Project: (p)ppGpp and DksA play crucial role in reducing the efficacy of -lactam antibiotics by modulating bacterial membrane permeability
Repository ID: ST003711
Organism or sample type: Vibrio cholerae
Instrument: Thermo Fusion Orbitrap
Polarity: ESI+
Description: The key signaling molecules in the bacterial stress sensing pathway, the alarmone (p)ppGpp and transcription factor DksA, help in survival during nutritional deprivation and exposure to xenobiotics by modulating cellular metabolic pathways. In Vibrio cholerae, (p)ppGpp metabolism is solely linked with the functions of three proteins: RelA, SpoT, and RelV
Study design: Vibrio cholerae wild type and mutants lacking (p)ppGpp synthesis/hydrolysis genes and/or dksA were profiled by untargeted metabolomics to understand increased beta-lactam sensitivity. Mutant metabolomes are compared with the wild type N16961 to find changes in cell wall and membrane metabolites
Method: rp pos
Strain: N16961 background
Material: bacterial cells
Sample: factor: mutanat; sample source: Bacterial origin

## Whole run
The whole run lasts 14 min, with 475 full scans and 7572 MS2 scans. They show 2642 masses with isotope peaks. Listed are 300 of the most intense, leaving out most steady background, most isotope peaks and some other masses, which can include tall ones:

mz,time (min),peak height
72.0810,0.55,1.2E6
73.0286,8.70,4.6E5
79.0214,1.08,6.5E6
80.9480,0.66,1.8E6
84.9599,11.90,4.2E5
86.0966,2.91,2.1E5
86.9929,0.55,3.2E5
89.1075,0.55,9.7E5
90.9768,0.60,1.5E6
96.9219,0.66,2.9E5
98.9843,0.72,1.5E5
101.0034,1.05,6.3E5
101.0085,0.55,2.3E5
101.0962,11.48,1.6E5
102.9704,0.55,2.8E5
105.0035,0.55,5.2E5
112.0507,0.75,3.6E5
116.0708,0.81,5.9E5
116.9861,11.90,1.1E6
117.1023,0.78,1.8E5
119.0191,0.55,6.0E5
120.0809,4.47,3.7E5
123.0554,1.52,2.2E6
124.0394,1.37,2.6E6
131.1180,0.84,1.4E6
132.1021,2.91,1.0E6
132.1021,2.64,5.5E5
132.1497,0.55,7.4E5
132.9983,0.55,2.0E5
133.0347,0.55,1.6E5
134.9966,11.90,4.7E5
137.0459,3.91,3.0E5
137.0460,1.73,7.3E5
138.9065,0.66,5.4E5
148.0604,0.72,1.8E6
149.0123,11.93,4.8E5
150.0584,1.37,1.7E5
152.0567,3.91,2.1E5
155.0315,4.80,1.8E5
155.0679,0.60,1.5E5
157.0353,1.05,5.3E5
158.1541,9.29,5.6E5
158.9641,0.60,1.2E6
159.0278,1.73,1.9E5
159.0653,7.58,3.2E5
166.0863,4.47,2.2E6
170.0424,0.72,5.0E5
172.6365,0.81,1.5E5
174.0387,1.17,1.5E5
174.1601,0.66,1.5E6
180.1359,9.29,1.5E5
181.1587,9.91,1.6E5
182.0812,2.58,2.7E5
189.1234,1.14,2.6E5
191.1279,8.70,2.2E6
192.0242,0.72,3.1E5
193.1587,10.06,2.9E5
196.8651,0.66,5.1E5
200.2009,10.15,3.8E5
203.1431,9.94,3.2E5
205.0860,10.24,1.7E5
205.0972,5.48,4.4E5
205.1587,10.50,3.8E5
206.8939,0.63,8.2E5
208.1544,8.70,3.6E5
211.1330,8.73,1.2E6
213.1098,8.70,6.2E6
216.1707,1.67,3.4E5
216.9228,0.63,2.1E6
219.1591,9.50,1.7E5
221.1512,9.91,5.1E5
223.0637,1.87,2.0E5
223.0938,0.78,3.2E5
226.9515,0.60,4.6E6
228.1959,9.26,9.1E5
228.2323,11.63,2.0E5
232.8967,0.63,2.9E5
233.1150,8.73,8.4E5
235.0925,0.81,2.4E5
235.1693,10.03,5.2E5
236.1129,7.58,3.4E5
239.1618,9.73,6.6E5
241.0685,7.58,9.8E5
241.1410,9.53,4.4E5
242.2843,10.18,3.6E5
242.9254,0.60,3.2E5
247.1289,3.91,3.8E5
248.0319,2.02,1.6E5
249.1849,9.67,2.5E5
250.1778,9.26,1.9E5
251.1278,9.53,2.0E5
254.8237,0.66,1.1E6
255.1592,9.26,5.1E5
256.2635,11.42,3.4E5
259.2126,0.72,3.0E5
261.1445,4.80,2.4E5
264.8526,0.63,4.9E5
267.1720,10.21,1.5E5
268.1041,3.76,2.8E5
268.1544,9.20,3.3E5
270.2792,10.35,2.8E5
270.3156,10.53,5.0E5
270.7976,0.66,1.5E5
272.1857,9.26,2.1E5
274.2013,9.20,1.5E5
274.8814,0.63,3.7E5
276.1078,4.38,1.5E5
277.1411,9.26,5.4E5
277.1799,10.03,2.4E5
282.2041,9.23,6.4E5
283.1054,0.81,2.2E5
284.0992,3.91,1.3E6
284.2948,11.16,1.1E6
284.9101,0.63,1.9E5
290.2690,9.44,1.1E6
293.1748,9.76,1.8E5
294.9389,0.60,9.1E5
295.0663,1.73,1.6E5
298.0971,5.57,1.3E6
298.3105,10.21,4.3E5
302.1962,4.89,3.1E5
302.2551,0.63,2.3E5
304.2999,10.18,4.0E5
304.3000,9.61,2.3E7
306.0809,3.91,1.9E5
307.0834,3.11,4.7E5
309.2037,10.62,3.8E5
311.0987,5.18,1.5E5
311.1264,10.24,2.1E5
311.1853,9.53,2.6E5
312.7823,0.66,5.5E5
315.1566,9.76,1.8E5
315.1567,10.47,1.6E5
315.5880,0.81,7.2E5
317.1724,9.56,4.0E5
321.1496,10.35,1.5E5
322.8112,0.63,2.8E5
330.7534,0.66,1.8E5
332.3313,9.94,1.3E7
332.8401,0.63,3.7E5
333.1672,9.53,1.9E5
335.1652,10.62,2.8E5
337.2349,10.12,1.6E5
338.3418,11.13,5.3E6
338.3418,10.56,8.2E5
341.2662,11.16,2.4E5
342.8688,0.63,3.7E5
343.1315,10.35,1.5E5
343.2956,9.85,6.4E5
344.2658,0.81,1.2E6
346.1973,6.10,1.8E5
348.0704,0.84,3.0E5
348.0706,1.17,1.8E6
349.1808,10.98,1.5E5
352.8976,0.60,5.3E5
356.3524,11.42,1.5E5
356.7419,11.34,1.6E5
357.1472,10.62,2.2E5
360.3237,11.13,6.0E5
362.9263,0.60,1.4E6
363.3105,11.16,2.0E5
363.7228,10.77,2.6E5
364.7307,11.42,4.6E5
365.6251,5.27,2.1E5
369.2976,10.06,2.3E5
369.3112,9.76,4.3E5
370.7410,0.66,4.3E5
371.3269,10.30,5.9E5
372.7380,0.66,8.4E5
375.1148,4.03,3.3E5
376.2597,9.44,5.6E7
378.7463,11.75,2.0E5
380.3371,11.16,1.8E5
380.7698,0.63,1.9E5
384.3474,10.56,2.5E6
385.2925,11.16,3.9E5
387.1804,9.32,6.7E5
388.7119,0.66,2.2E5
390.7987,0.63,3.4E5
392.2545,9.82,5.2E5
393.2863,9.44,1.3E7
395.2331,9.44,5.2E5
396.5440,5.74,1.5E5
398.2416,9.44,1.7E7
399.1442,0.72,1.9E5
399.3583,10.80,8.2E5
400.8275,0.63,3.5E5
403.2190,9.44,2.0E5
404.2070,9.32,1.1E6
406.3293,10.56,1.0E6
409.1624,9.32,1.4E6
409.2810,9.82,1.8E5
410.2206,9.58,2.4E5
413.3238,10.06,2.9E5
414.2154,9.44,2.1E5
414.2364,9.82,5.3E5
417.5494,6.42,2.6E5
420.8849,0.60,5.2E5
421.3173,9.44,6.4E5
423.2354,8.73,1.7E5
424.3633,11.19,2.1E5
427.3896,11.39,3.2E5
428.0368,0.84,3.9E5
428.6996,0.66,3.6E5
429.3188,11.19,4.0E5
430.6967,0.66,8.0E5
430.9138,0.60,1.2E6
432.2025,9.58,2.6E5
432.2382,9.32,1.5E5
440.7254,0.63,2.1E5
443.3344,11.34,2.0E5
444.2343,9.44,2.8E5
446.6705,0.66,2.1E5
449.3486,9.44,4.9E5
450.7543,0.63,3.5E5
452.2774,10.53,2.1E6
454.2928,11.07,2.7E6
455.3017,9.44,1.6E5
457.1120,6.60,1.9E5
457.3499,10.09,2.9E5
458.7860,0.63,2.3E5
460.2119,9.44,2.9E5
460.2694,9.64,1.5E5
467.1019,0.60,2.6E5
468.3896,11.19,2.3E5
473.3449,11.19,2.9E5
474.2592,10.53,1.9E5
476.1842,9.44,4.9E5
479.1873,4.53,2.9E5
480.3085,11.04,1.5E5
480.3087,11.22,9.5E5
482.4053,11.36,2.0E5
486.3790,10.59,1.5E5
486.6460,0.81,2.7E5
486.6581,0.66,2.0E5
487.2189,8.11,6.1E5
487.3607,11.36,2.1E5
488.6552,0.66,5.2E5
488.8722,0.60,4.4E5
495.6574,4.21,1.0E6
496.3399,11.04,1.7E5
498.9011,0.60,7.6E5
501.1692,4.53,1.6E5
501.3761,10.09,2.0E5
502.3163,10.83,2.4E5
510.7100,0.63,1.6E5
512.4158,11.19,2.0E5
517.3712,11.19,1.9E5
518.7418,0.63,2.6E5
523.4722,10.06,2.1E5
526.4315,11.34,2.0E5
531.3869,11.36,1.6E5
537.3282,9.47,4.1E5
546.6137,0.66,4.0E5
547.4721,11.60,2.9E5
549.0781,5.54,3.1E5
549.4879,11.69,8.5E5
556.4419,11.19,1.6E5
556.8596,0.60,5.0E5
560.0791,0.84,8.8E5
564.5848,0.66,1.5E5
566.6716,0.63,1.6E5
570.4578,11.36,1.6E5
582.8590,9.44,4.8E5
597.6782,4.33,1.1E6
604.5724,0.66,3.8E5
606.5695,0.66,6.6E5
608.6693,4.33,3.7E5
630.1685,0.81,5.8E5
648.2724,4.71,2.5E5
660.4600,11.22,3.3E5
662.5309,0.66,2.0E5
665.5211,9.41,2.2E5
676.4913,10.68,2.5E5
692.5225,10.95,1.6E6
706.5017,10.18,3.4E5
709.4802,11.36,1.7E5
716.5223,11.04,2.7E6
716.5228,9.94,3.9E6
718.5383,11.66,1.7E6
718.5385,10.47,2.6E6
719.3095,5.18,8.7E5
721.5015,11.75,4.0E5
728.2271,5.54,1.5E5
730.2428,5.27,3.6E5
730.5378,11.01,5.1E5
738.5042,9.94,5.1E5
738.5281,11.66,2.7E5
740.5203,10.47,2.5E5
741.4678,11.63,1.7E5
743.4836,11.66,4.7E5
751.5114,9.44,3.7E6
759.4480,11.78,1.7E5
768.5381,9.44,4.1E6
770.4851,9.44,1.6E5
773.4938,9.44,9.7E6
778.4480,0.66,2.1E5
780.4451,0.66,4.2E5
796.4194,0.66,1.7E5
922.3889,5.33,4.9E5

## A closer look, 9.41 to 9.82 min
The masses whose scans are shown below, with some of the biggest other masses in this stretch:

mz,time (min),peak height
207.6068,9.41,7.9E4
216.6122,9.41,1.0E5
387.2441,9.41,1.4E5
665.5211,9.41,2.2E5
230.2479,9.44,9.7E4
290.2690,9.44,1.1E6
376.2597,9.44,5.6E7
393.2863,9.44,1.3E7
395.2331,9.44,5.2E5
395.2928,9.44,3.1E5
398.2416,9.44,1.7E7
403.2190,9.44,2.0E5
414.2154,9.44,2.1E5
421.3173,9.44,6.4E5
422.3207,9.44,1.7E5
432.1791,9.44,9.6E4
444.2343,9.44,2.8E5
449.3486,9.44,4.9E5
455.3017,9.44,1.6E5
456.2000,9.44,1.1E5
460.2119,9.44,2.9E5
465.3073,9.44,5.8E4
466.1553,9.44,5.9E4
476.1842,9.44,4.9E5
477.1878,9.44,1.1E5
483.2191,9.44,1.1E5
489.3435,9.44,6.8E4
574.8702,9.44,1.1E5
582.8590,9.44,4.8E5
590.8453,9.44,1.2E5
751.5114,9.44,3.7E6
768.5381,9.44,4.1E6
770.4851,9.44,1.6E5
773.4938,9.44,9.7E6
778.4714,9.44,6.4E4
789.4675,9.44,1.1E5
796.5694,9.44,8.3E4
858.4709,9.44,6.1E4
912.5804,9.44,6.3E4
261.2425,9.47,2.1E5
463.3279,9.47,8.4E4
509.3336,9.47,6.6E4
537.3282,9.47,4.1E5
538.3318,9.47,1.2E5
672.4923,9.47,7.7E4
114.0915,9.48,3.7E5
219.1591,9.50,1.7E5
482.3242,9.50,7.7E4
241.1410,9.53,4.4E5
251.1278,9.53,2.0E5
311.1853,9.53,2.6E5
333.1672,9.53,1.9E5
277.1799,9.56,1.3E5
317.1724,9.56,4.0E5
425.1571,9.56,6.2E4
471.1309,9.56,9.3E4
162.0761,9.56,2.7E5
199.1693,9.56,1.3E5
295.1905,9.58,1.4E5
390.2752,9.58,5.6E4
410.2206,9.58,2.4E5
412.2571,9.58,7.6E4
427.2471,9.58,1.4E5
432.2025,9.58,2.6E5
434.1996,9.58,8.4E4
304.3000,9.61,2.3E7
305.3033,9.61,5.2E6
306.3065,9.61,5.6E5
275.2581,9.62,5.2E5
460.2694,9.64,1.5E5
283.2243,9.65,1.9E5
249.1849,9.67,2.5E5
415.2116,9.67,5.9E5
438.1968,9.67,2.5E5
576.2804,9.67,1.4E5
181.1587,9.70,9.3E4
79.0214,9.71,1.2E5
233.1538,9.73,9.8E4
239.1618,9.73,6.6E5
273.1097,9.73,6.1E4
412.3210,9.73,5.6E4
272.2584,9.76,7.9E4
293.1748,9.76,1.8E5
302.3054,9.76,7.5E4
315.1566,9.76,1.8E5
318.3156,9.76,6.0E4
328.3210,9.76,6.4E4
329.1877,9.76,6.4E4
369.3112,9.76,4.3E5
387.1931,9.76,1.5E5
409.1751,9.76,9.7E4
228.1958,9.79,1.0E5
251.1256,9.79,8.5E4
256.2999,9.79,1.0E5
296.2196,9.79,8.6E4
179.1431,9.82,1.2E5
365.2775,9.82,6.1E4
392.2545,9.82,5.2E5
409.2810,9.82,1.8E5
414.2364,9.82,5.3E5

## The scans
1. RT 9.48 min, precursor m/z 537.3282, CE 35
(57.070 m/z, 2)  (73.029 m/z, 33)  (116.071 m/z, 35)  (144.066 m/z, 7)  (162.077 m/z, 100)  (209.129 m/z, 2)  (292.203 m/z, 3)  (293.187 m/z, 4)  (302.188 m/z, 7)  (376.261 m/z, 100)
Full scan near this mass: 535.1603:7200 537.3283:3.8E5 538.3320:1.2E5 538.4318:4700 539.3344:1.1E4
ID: Formula candidates: C27H45N4O7+, score 0.71. Top candidate: [M+H]+ of C27H44N4O7. Assuming C27H45N4O7+: fragment formulas: 376.261 C21H34N3O3+, 302.188 C17H24N3O2+, 162.077 C6H12NO4+, 144.066 C6H10NO3+, 116.071 C5H10NO2+, 73.029 C3H5O2+.

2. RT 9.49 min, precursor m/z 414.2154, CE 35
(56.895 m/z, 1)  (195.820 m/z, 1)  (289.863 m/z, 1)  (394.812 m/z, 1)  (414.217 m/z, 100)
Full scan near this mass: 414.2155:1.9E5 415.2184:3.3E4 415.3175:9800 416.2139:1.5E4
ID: The ion is C21H33KN3O3+. Another ion of the same compound would help confirm this.

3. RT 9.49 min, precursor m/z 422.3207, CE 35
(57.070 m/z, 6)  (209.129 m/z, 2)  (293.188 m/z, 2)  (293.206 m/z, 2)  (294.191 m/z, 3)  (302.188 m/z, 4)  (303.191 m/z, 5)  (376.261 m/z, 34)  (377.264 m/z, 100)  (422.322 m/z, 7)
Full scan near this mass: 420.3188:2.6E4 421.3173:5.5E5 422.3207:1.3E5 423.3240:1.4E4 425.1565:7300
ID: Losses from the precursor: C2H7N to 377.264. Fragments with one fitting formula: 57.070 C4H9+.

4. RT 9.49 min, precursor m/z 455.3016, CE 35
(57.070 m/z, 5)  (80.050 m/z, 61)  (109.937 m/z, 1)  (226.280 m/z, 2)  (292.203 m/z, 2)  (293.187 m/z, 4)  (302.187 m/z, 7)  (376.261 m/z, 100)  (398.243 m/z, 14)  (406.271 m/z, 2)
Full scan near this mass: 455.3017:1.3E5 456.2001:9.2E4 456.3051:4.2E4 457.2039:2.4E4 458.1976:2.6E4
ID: Formula candidates: C26H39N4O3+, score 0.86. Top candidate: [M+H]+ of C26H38N4O3. Assuming C26H39N4O3+: fragment formulas: 376.261 C21H34N3O3+, 302.187 C17H24N3O2+, 80.050 C5H6N+, 57.070 C4H9+.

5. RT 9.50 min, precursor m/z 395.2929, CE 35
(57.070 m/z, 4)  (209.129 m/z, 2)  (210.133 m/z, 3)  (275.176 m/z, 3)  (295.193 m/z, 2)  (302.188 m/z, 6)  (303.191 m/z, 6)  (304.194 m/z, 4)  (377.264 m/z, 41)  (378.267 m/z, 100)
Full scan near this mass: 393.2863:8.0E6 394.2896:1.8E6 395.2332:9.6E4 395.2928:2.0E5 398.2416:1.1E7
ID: Tentative composition C21H37N4O3+. What was isolated is the M+2 isotope of that ion.

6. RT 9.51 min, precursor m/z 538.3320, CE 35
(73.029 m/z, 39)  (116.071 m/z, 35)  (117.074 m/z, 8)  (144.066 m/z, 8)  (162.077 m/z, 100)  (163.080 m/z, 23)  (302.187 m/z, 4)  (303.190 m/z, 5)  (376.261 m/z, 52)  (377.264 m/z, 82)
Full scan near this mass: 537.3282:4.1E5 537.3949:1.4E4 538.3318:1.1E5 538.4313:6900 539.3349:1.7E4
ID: Fragments with one fitting formula: 162.077 C6H12NO4+, 144.066 C6H10NO3+, 116.071 C5H10NO2+, 73.029 C3H5O2+.

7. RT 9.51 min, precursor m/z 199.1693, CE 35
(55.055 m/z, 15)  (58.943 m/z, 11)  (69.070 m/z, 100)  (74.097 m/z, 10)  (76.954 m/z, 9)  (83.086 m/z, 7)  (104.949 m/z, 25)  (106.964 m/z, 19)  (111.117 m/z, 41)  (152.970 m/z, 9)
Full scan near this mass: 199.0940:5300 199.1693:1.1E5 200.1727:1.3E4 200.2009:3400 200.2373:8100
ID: The ion is C12H23O2+. Confidence 1.00.
Peaks:
- 55.055 C4H7+ (loss of C8H16O2)
- 69.070 C5H9+ (loss of C7H14O2)
- 83.086 C6H11+ (loss of C6H12O2)
- 111.117 C8H15+ (loss of C4H8O2)

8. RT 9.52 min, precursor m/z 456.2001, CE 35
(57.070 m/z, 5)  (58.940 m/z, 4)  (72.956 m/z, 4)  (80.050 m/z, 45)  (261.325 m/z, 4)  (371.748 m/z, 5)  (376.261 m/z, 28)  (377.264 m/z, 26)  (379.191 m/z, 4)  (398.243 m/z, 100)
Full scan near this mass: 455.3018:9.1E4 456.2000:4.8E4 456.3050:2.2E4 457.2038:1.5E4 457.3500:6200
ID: Fragments with one fitting formula: 80.050 C5H6N+, 57.070 C4H9+.

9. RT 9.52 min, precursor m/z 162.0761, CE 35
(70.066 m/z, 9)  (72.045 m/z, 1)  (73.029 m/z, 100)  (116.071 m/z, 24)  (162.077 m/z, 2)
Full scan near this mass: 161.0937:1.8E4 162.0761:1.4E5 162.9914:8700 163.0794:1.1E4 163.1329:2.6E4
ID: The ion is C6H12NO4+. Confidence 0.99.
Peaks:
- 70.066 C4H8N+ (loss of C2H4O4)
- 73.029 C3H5O2+ (loss of C3H7NO2)
- 116.071 C5H10NO2+ (loss of CH2O2)
- 162.077 precursor

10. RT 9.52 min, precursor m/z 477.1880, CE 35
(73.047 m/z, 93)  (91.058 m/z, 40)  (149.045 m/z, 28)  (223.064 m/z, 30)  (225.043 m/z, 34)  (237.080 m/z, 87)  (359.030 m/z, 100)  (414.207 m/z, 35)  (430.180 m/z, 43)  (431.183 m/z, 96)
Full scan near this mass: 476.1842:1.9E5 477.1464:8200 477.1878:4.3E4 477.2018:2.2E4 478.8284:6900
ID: Likely siloxane background ion. Confidence 0.95.

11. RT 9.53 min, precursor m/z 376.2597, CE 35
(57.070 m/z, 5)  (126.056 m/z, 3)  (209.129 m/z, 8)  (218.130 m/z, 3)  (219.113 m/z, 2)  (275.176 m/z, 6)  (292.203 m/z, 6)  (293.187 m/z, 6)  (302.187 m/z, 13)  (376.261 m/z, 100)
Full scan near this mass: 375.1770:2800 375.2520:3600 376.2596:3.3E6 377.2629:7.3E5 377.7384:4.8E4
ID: Comes out with scan 2, and the two masses fit one molecule, C21H33N3O3, as [M+K]+ there and [M+H]+ here. That would make the ion C21H34N3O3+.
Peaks:
- 57.070 C4H9+
- 126.056 C6H8NO2+
- 209.129 C11H17N2O2+ (loss of C10H17NO)
- 218.130 C12H16N3O+ (loss of C9H18O2)
- 219.113 C12H15N2O2+ (loss of C9H19NO)
- 275.176 C16H23N2O2+ (loss of C5H11NO)
- 292.203 C16H26N3O2+ (loss of C5H8O)
- 293.187 C16H25N2O3+ (loss of C5H9N)
- 302.187 C17H24N3O2+ (loss of C4H10O)
- 376.261 precursor

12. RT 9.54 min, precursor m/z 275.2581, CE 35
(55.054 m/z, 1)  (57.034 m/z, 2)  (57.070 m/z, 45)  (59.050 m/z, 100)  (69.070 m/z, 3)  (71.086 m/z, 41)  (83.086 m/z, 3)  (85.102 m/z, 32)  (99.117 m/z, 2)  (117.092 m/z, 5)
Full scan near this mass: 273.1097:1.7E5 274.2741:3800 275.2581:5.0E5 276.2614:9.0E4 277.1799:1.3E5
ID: C16H35O3+; most likely C16H34O3 as [M+H]+. No structure assigned. Confidence 0.99.
Peaks:
- 57.070 C4H9+
- 59.050 C3H7O+
- 71.086 C5H11+
- 85.102 C6H13+ (loss of C10H22O3)
- 117.092 C6H13O2+ (loss of C10H22O)
Chance of each structure for C16H34O3 [M+H]+:
- 0.11 1-(1-decoxypropan-2-yloxy)propan-2-ol, CCCCCCCCCCOCC(C)OCC(C)O
- 0.08 CC(C)CCCC(C)CCOCC(C)OCC(C)O (in silico)
- 0.81 other

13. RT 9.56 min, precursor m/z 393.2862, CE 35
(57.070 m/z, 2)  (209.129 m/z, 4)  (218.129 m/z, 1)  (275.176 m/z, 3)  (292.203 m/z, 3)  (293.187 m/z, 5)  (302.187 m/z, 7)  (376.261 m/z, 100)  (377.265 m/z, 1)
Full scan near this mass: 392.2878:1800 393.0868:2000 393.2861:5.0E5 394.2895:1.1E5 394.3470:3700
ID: Elutes with scan 2, and together they fit one molecule, C21H33N3O3, as [M+K]+ there and [M+NH4]+ here. Tentatively CC(C)(C)C(=O)Nc1cc(NC(=O)C(C)(C)C)cc(NC(=O)C(C)(C)C)c1 (C21H33N3O3, [M+NH4]+). Confidence 0.66. Likely class: Benzene and substituted derivatives.
Peaks:
- 209.129 C11H17N2O2+ (loss of C10H20N2O)
- 293.187 C16H25N2O3+ (loss of C5H12N2)
- 376.261 C21H34N3O3+ (loss of NH3)
Chance of each structure for C21H33N3O3 [M+NH4]+:
- 0.66 CC(C)(C)C(=O)Nc1cc(NC(=O)C(C)(C)C)cc(NC(=O)C(C)(C)C)c1
- 0.05 N-[3,5-bis(2-methylbutanoylamino)phenyl]-2-methylbutanamide, CCC(C)C(=O)Nc1cc(NC(=O)C(C)CC)cc(NC(=O)C(C)CC)c1
- 0.29 other

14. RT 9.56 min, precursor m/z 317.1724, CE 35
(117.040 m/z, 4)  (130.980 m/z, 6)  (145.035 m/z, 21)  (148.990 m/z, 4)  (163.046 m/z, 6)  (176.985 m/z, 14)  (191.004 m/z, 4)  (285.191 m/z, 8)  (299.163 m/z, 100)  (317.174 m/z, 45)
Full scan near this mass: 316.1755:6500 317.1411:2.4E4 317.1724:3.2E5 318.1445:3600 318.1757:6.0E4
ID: C17H26NaO4+; most likely C17H26O4 as [M+Na]+. No structure assigned. Another ion of the same compound would help confirm this. Confidence 0.82.
Peaks:
- 299.163 C17H24NaO3+ (loss of H2O)
- 317.174 precursor

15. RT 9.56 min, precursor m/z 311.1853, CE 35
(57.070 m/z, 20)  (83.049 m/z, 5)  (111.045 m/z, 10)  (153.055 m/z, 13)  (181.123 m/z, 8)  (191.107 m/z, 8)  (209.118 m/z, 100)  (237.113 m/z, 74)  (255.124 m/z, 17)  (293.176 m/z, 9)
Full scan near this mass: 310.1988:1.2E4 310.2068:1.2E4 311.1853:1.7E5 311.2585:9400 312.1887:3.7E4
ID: C17H27O5+; most likely C17H26O5 as [M+H]+. No structure assigned. Confidence 0.89.
Peaks:
- 57.070 C4H9+
- 83.049 C5H7O+
- 111.045 C6H7O2+
- 153.055 C8H9O3+ (loss of C9H18O2)
- 181.123 C11H17O2+ (loss of C6H10O3)
- 191.107 C12H15O2+ (loss of C5H12O3)
- 209.118 C12H17O3+ (loss of C5H10O2)
- 237.113 C13H17O4+ (loss of C4H10O)
- 255.124 C13H19O5+ (loss of C4H8)
- 293.176 C17H25O4+ (loss of H2O)

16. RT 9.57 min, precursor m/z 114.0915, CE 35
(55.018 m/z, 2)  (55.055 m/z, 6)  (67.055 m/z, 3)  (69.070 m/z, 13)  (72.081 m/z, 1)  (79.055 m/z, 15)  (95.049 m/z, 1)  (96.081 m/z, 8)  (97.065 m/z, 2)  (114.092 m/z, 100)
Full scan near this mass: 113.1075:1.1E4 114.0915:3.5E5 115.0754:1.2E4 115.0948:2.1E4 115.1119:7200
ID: The ion is C6H12NO+. Confidence 1.00.
Peaks:
- 55.018 C3H3O+ (loss of C3H9N)
- 55.055 C4H7+ (loss of C2H5NO)
- 67.055 C5H7+ (loss of CH5NO)
- 69.070 C5H9+ (loss of CH3NO)
- 72.081 C4H10N+ (loss of C2H2O)
- 79.055 C6H7+ (loss of H2O + NH3)
- 96.081 C6H10N+ (loss of H2O)
- 97.065 C6H9O+ (loss of NH3)
- 114.092 precursor

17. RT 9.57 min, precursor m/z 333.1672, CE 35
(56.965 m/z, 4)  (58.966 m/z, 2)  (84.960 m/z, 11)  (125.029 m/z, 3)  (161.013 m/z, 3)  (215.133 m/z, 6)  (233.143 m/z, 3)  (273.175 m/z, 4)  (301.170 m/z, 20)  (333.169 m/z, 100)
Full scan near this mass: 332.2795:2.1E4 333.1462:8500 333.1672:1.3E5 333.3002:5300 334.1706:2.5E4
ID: Comes out with scan 15, and the two masses fit one molecule, C17H26O5, as [M+H]+ there and [M+Na]+ here. So this ion is probably C17H26NaO5+.

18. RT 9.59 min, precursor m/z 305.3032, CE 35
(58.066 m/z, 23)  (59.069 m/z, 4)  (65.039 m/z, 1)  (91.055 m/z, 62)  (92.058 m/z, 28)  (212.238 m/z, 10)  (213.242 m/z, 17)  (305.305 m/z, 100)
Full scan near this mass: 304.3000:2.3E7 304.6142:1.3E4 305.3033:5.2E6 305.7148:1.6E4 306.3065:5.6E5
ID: Benzododecinium, CCCCCCCCCCCC[N+](C)(C)Cc1ccccc1 or a close isomer (C21H38N, [M]+). Confidence 0.90. Likely class: Benzene and substituted derivatives. What was isolated is the M+1 isotope of that ion.

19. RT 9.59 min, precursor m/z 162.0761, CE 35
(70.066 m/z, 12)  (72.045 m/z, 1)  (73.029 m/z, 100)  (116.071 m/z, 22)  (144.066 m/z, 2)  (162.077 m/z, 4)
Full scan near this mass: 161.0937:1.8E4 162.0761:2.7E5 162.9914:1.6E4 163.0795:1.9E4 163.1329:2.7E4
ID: The ion is C6H12NO4+. Confidence 0.99.
Peaks:
- 70.066 C4H8N+ (loss of C2H4O4)
- 73.029 C3H5O2+ (loss of C3H7NO2)
- 116.071 C5H10NO2+ (loss of CH2O2)
- 162.077 precursor

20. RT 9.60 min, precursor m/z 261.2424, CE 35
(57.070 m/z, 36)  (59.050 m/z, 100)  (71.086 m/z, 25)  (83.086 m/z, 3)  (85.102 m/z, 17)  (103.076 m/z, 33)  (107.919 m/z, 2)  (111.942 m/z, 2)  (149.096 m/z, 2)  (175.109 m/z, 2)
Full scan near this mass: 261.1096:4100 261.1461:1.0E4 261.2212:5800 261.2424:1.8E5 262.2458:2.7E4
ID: C15H33O3+; most likely C15H32O3 as [M+H]+. No structure assigned. Confidence 0.97. Likely class: Organooxygen compounds.
Peaks:
- 57.070 C4H9+
- 59.050 C3H7O+
- 71.086 C5H11+ (loss of C10H22O3)
- 85.102 C6H13+ (loss of C9H20O3)
- 103.076 C5H11O2+ (loss of C10H22O)
Chance of each structure for C15H32O3 [M+H]+:
- 0.45 1-[2-(2-methoxyethoxy)ethoxy]decane, CCCCCCCCCCOCCOCCOC
- 0.55 other

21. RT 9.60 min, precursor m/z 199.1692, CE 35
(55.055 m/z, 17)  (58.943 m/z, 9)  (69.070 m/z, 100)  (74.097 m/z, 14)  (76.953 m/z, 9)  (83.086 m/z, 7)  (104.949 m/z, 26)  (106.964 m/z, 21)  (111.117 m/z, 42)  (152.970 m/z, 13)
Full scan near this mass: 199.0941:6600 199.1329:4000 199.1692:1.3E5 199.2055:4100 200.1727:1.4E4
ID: The ion is C12H23O2+. Confidence 1.00.
Peaks:
- 55.055 C4H7+ (loss of C8H16O2)
- 69.070 C5H9+ (loss of C7H14O2)
- 83.086 C6H11+ (loss of C6H12O2)
- 111.117 C8H15+ (loss of C4H8O2)

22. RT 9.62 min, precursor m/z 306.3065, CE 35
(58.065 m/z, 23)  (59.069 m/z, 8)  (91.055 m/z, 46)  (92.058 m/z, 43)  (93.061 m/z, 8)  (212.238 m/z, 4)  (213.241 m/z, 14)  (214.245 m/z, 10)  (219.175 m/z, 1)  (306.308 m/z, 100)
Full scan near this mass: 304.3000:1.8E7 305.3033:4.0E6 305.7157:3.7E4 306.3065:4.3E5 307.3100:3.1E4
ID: Fragments with one fitting formula: 91.055 C7H7+, 58.065 C3H8N+. Often a marker: 91.055 (benzyl or tropylium); isomers are possible.

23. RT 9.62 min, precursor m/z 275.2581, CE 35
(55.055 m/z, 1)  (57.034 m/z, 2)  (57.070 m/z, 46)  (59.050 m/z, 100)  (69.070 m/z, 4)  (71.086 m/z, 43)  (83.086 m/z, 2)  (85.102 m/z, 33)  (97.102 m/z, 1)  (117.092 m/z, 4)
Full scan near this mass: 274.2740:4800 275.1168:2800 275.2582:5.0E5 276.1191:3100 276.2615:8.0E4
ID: C16H35O3+; most likely C16H34O3 as [M+H]+. No structure assigned. Confidence 0.99.
Peaks:
- 57.070 C4H9+
- 59.050 C3H7O+
- 69.070 C5H9+
- 71.086 C5H11+
- 85.102 C6H13+ (loss of C10H22O3)
- 117.092 C6H13O2+ (loss of C10H22O)
Chance of each structure for C16H34O3 [M+H]+:
- 0.11 1-(1-decoxypropan-2-yloxy)propan-2-ol, CCCCCCCCCCOCC(C)OCC(C)O
- 0.08 CC(C)CCCC(C)CCOCC(C)OCC(C)O (in silico)
- 0.81 other

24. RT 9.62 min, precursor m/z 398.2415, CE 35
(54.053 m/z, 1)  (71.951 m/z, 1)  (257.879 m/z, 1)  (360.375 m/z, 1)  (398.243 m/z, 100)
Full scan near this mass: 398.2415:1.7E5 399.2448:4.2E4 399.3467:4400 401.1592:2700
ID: Appears at about the same time as scan 13, and the two masses fit one molecule, C21H33N3O3, as [M+NH4]+ there and [M+Na]+ here. That would make the ion C21H33N3NaO3+.

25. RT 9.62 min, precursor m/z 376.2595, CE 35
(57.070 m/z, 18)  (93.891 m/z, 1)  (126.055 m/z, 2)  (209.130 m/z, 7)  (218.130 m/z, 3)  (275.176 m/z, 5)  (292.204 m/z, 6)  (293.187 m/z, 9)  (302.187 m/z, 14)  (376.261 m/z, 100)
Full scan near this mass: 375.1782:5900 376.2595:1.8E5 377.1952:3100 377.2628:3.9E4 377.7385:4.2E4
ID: Comes out with scan 13, and together they fit one molecule, C21H33N3O3, as [M+NH4]+ there and [M+H]+ here. That would make the ion C21H34N3O3+.
Peaks:
- 57.070 C4H9+
- 126.055 C6H8NO2+
- 209.130 C11H17N2O2+ (loss of C10H17NO)
- 218.130 C12H16N3O+ (loss of C9H18O2)
- 275.176 C16H23N2O2+ (loss of C5H11NO)
- 292.204 C16H26N3O2+ (loss of C5H8O)
- 293.187 C16H25N2O3+ (loss of C5H9N)
- 302.187 C17H24N3O2+ (loss of C4H10O)
- 376.261 precursor

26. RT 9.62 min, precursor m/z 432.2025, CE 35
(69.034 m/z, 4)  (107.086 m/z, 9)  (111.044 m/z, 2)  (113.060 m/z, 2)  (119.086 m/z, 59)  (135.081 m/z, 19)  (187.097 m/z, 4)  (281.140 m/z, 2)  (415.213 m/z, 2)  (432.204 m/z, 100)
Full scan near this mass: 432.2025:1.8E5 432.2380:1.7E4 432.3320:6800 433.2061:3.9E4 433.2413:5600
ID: Fragments with one fitting formula: 135.081 C9H11O+, 119.086 C9H11+, 107.086 C8H11+, 69.034 C4H5O+. Formula candidates: C18H35NNaO7S+, score 0.12.

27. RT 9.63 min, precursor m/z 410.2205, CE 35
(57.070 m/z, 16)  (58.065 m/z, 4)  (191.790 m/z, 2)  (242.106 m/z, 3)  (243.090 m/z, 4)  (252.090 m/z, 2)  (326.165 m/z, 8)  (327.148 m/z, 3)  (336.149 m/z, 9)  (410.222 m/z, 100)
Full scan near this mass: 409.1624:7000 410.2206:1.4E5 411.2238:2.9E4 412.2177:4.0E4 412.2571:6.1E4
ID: Likely metal adduct ion. Confidence 0.51.

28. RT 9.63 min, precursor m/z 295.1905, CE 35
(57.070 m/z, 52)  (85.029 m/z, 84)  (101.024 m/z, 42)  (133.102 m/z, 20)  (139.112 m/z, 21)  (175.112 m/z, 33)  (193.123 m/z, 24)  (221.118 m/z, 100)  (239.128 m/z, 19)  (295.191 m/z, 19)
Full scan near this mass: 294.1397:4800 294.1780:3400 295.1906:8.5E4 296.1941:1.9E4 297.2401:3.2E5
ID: Appears at about the same time as scan 14, and the two masses fit one molecule, C17H26O4, as [M+Na]+ there and [M+H]+ here. The ion is then C17H27O4+.
Peaks:
- 57.070 C4H9+
- 85.029 C4H5O2+
- 101.024 C4H5O3+ (loss of C13H22O)
- 133.102 C10H13+ (loss of C7H14O4)
- 139.112 C9H15O+ (loss of C8H12O3)
- 175.112 C12H15O+ (loss of C5H12O3)
- 193.123 C12H17O2+ (loss of C5H10O2)
- 221.118 C13H17O3+ (loss of C4H10O)
- 239.128 C13H19O4+ (loss of C4H8)
- 295.191 precursor

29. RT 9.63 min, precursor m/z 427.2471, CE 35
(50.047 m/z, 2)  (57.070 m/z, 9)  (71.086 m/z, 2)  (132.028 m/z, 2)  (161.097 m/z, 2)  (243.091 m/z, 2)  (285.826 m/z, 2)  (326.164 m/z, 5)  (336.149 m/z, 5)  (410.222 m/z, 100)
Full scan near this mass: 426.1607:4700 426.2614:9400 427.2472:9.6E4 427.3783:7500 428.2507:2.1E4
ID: Losses from the precursor: NH3 to 410.222. Formula candidates: C20H36N4O4P+, score 0.54; C21H36ClN4O3+, score 0.27; C25H32N4NaO+, score 0.19. Assuming C20H36N4O4P+: assigned ions: 410.222 C20H33N3O4P+, 326.164 C15H25N3O3P+, 57.070 C4H9+.

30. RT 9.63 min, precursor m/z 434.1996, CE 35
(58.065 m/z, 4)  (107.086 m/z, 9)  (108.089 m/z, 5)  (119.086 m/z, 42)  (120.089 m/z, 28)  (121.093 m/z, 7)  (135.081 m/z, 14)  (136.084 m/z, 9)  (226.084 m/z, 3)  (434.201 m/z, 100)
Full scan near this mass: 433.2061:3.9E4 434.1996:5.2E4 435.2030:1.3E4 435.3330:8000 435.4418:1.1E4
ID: Fragments with one fitting formula: 135.081 C9H11O+, 119.086 C9H11+, 107.086 C8H11+, 58.065 C3H8N+.

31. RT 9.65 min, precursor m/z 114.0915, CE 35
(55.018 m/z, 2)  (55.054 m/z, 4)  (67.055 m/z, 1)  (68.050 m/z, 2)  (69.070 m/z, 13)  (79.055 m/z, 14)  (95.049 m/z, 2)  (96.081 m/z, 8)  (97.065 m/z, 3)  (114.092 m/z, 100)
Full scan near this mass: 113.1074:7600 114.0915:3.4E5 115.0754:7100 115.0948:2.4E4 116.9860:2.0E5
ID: The ion is C6H12NO+. Confidence 1.00.
Peaks:
- 55.018 C3H3O+ (loss of C3H9N)
- 55.054 C4H7+ (loss of C2H5NO)
- 67.055 C5H7+ (loss of CH5NO)
- 68.050 C4H6N+ (loss of C2H6O)
- 69.070 C5H9+ (loss of CH3NO)
- 79.055 C6H7+ (loss of H2O + NH3)
- 96.081 C6H10N+ (loss of H2O)
- 97.065 C6H9O+ (loss of NH3)
- 114.092 precursor

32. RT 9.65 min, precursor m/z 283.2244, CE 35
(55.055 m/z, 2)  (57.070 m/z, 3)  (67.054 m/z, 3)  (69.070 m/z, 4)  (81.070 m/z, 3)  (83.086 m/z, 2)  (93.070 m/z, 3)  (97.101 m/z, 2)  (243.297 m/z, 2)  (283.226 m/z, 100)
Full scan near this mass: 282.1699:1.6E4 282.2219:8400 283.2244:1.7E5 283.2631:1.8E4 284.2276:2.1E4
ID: C15H32NaO3+; most likely C15H32O3 as [M+Na]+. No structure assigned. Confidence 0.90. Likely class: Organooxygen compounds. Another ion of the same compound would help confirm this.
Peaks:
- 55.055 C4H7+
- 57.070 C4H9+
- 67.054 C5H7+
- 69.070 C5H9+
- 81.070 C6H9+
- 83.086 C6H11+
- 93.070 C7H9+
- 97.101 C7H13+
- 283.226 precursor

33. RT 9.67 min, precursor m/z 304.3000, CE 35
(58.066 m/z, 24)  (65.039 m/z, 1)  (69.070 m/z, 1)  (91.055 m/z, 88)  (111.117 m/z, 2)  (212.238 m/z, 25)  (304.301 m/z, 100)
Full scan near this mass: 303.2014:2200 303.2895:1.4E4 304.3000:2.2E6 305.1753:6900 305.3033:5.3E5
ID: The ion is C21H38N+. Confidence 1.00. Likely class: Benzene and substituted derivatives.
Peaks:
- 58.066 C3H8N+
- 91.055 C7H7+
- 212.238 C14H30N+ (loss of C7H8)
- 304.301 precursor

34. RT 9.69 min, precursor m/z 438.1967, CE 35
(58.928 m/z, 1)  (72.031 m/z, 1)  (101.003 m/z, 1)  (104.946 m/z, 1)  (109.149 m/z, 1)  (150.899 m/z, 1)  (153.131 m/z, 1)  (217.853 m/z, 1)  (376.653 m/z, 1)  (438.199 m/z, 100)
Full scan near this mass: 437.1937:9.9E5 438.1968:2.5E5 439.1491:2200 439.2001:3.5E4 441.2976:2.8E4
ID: Tentative composition C24H30NaO6+. What was isolated is the M+1 isotope of that ion.

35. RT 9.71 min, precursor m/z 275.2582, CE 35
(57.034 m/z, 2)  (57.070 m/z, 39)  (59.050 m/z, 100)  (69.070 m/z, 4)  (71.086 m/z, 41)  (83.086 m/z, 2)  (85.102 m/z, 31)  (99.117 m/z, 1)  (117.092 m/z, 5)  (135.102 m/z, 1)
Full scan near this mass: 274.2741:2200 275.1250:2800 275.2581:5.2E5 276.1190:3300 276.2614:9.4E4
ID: C16H35O3+; most likely C16H34O3 as [M+H]+. No structure assigned. Confidence 0.99.
Peaks:
- 57.070 C4H9+
- 59.050 C3H7O+
- 71.086 C5H11+
- 85.102 C6H13+ (loss of C10H22O3)
- 117.092 C6H13O2+ (loss of C10H22O)
Chance of each structure for C16H34O3 [M+H]+:
- 0.11 1-(1-decoxypropan-2-yloxy)propan-2-ol, CCCCCCCCCCOCC(C)OCC(C)O
- 0.08 CC(C)CCCC(C)CCOCC(C)OCC(C)O (in silico)
- 0.81 other

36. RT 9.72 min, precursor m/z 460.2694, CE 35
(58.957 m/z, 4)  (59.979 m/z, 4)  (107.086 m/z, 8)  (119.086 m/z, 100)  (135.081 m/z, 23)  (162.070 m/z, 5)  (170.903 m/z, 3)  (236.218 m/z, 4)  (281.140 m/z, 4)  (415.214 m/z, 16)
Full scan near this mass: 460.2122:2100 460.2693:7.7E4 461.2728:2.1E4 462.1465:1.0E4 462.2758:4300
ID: Losses from the precursor: C2H7N to 415.214. Formula candidates: C26H38NO6+, score 0.85. Assuming C26H38NO6+: fragment formulas: 415.214 C24H31O6+, 135.081 C9H11O+, 119.086 C9H11+, 107.086 C8H11+.

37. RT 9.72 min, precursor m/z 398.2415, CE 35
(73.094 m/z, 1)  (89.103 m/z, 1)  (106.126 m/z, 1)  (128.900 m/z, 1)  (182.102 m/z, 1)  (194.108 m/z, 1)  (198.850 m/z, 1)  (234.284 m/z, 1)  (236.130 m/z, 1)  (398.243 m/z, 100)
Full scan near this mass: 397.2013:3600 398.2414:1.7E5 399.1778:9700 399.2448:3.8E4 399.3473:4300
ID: Elutes with scan 13, and the two masses fit one molecule, C21H33N3O3, as [M+NH4]+ there and [M+Na]+ here. That would make the ion C21H33N3NaO3+.

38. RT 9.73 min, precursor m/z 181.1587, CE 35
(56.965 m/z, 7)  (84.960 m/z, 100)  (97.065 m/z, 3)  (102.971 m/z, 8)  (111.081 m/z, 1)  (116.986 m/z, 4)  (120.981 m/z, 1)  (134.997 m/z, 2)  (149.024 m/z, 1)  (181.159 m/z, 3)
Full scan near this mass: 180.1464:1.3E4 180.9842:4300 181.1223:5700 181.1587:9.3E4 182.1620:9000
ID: The ion is C12H21O+. May be an in-source fragment. Some main peaks are unassigned, so the spectrum may be mixed.

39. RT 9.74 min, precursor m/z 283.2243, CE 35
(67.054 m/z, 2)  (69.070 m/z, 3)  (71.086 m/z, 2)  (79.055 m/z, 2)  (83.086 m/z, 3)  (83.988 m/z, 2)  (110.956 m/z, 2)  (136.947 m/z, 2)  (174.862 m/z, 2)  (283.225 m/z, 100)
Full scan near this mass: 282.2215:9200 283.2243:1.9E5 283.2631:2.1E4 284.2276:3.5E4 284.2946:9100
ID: C15H32NaO3+; most likely C15H32O3 as [M+Na]+. No structure assigned. Confidence 0.90. Likely class: Organooxygen compounds. Another ion of the same compound would help confirm this.
Peaks:
- 67.054 C5H7+
- 69.070 C5H9+
- 71.086 C5H11+
- 79.055 C6H7+
- 83.086 C6H11+
- 283.225 precursor

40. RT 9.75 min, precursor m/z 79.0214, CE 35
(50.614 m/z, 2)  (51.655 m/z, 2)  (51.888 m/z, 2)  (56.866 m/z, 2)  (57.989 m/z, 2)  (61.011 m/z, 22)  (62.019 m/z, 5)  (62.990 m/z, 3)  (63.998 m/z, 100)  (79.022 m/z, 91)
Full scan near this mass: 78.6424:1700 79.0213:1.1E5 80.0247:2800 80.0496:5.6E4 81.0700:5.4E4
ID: [M+H]+ of C2H6OS: Dimethyl sulfoxide, C[S+](C)[O-]. Confidence 0.90.
Peaks:
- 61.011 C2H5S+ (loss of H2O)
- 79.022 precursor
Chance of each structure for C2H6OS [M+H]+:
- 0.90 Dimethyl sulfoxide, C[S+](C)[O-]
- 0.10 other

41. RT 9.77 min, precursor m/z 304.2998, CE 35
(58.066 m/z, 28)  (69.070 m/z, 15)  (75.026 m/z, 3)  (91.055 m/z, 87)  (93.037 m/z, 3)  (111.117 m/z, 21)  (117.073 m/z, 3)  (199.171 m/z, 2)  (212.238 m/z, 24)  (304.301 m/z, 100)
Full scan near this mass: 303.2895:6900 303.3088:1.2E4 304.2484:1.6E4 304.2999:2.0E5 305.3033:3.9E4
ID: Benzododecinium, CCCCCCCCCCCC[N+](C)(C)Cc1ccccc1 or a close isomer (C21H38N, [M]+). Confidence 0.94. Likely class: Benzene and substituted derivatives.
Peaks:
- 58.066 C3H8N+
- 69.070 C5H9+
- 91.055 C7H7+
- 111.117 C8H15+ (loss of C13H23N)
- 212.238 C14H30N+ (loss of C7H8)
- 304.301 precursor

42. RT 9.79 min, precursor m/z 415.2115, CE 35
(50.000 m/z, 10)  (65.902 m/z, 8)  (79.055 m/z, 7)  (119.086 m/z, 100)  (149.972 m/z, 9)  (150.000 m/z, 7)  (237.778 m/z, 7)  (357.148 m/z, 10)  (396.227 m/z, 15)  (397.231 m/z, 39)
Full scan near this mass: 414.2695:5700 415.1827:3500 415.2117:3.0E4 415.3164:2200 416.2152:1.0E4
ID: Tentative composition C24H31O6+. This scan alone may not settle the call. Confidence 0.82.
Peaks:
- 79.055 C6H7+
- 119.086 C9H11+
Chance of each structure:
- 0.29 Schizandrin, COc1cc2c(c(OC)c1OC)-c1c(cc(OC)c(OC)c1OC)CC(C)(O)C(C)C2 as [M+H-H2O]+
- 0.04 Dimethyldibenzylidene sorbitol, Cc1ccc(C2OC3COC(c4ccc(C)c(C)c4)OC3C(C(O)CO)O2)cc1C as [M+H]+
- 0.67 other

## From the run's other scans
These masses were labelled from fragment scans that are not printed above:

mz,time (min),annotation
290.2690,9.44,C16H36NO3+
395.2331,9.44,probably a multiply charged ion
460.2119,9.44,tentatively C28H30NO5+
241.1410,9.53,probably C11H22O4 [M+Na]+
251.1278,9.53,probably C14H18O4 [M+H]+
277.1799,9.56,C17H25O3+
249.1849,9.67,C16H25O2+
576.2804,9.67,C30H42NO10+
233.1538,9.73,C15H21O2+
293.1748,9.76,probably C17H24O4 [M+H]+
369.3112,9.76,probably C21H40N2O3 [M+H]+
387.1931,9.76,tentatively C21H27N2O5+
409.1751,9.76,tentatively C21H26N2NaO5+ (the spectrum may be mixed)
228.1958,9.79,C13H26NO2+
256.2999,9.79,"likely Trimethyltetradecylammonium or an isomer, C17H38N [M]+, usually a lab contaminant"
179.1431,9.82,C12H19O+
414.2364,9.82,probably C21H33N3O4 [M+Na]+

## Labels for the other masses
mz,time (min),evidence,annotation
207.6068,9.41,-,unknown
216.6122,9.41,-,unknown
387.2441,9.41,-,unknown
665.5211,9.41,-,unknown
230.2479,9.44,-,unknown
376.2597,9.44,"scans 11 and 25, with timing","probably [M+H]+ of the molecule that gives 393.2863 (C21H33N3O3), usually a lab contaminant"
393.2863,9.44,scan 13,"tentatively CC(C)(C)C(=O)Nc1cc(NC(=O)C(C)(C)C)cc(NC(=O)C(C)(C)C)c1, C21H33N3O3 [M+NH4]+, usually a lab contaminant"
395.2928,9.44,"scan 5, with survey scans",probably an isotope peak of 393.2863
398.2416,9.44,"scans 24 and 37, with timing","probably [M+Na]+ of the molecule that gives 393.2863 (C21H33N3O3), usually a lab contaminant"
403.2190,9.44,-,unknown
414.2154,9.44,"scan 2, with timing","probably [M+K]+ of the molecule that gives 393.2863 (C21H33N3O3), usually a lab contaminant"
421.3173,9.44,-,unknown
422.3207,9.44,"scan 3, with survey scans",probably an isotope peak of 421.3173
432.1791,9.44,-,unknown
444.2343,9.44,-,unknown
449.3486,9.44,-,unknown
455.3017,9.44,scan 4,unknown
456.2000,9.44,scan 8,unknown
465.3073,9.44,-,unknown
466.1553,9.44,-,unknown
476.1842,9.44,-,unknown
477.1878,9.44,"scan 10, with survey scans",probably an isotope peak of 476.1842
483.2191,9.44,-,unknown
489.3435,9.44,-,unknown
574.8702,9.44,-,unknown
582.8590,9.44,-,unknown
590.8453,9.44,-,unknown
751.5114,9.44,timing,"probably [2M+H]+ of the molecule that gives 393.2863 (C21H33N3O3), usually a lab contaminant"
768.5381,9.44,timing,"probably [2M+NH4]+ of the molecule that gives 393.2863 (C21H33N3O3), usually a lab contaminant"
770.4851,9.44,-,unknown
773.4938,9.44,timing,"probably [2M+Na]+ of the molecule that gives 393.2863 (C21H33N3O3), usually a lab contaminant"
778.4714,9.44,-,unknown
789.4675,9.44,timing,"probably [2M+K]+ of the molecule that gives 393.2863 (C21H33N3O3), usually a lab contaminant"
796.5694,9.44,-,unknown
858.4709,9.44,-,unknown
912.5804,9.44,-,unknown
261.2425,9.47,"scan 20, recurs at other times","probably C15H32O3 [M+H]+ (perhaps background, or a peak's tail)"
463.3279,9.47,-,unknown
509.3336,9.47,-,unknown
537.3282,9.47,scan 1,unknown
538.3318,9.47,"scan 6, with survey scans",probably an isotope peak of 537.3282
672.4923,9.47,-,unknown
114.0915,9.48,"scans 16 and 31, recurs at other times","C6H12NO+ (perhaps background, or a peak's tail)"
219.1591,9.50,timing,probably [M+H]+ of the molecule that gives 241.1410 (C11H22O4)
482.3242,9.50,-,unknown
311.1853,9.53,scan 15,probably C17H26O5 [M+H]+
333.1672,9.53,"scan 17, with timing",probably [M+Na]+ of the molecule that gives 311.1853 (C17H26O5)
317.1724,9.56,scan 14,probably C17H26O4 [M+Na]+
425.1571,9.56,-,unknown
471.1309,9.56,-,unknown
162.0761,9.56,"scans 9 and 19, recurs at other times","C6H12NO4+ (perhaps background, or a peak's tail)"
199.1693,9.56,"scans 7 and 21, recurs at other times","C12H23O2+ (perhaps background, or a peak's tail)"
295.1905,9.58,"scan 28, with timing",probably [M+H]+ of the molecule that gives 317.1724 (C17H26O4)
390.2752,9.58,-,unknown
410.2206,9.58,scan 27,probably a metal adduct ion
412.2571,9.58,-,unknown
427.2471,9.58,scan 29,unknown
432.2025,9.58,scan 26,unknown
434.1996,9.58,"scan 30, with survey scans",probably an isotope peak of 432.2025
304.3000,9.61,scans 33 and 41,"Benzododecinium or an isomer, C21H38N [M]+, usually a lab contaminant"
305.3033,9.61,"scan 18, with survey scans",probably an isotope peak of 304.3000
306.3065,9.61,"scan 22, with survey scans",probably an isotope peak of 304.3000
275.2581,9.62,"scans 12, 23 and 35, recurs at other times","probably C16H34O3 [M+H]+ (perhaps background, or a peak's tail)"
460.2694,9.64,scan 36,unknown
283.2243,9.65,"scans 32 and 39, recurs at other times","probably C15H32O3 [M+Na]+ (perhaps background, or a peak's tail)"
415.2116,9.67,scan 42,tentatively C24H31O6+
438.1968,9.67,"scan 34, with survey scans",probably an isotope peak of 437.1936
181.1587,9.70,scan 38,probably C12H21O+ (the spectrum may be mixed)
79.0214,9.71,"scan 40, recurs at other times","Dimethyl sulfoxide, C2H6OS [M+H]+, usually a lab contaminant (perhaps background, or a peak's tail)"
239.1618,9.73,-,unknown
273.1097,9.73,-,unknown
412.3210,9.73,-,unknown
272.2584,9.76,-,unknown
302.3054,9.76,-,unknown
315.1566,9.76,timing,probably [M+Na]+ of the molecule that gives 293.1748 (C17H24O4)
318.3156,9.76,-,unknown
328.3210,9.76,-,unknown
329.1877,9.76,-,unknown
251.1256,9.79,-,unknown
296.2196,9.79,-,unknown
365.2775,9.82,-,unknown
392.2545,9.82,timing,probably [M+H]+ of the molecule that gives 414.2364 (C21H33N3O4)
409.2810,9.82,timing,probably [M+NH4]+ of the molecule that gives 414.2364 (C21H33N3O4)

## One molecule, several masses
- At 9.44 min, 8 masses probably come from one molecule, tentatively CC(C)(C)C(=O)Nc1cc(NC(=O)C(C)(C)C)cc(NC(=O)C(C)(C)C)c1 (C21H33N3O3), usually a lab contaminant: 393.2863 [M+NH4]+, 376.2597 [M+H]+, 398.2416 [M+Na]+, 414.2154 [M+K]+, 751.5114 [2M+H]+, 773.4938 [2M+Na]+, 768.5381 [2M+NH4]+ and 789.4675 [2M+K]+.
- At 9.53 min, 2 masses probably come from one molecule, C17H26O5: 311.1853 [M+H]+ and 333.1672 [M+Na]+.
- At 9.53 min, 2 masses probably come from one molecule, C11H22O4: 241.1410 [M+Na]+ and 219.1591 [M+H]+.
- At 9.56 min, 2 masses probably come from one molecule, C17H26O4: 317.1724 [M+Na]+ and 295.1905 [M+H]+.
- At 9.76 min, 2 masses probably come from one molecule, C17H24O4: 293.1748 [M+H]+ and 315.1566 [M+Na]+.
- At 9.82 min, 3 masses probably come from one molecule, C21H33N3O4: 414.2364 [M+Na]+, 392.2545 [M+H]+ and 409.2810 [M+NH4]+.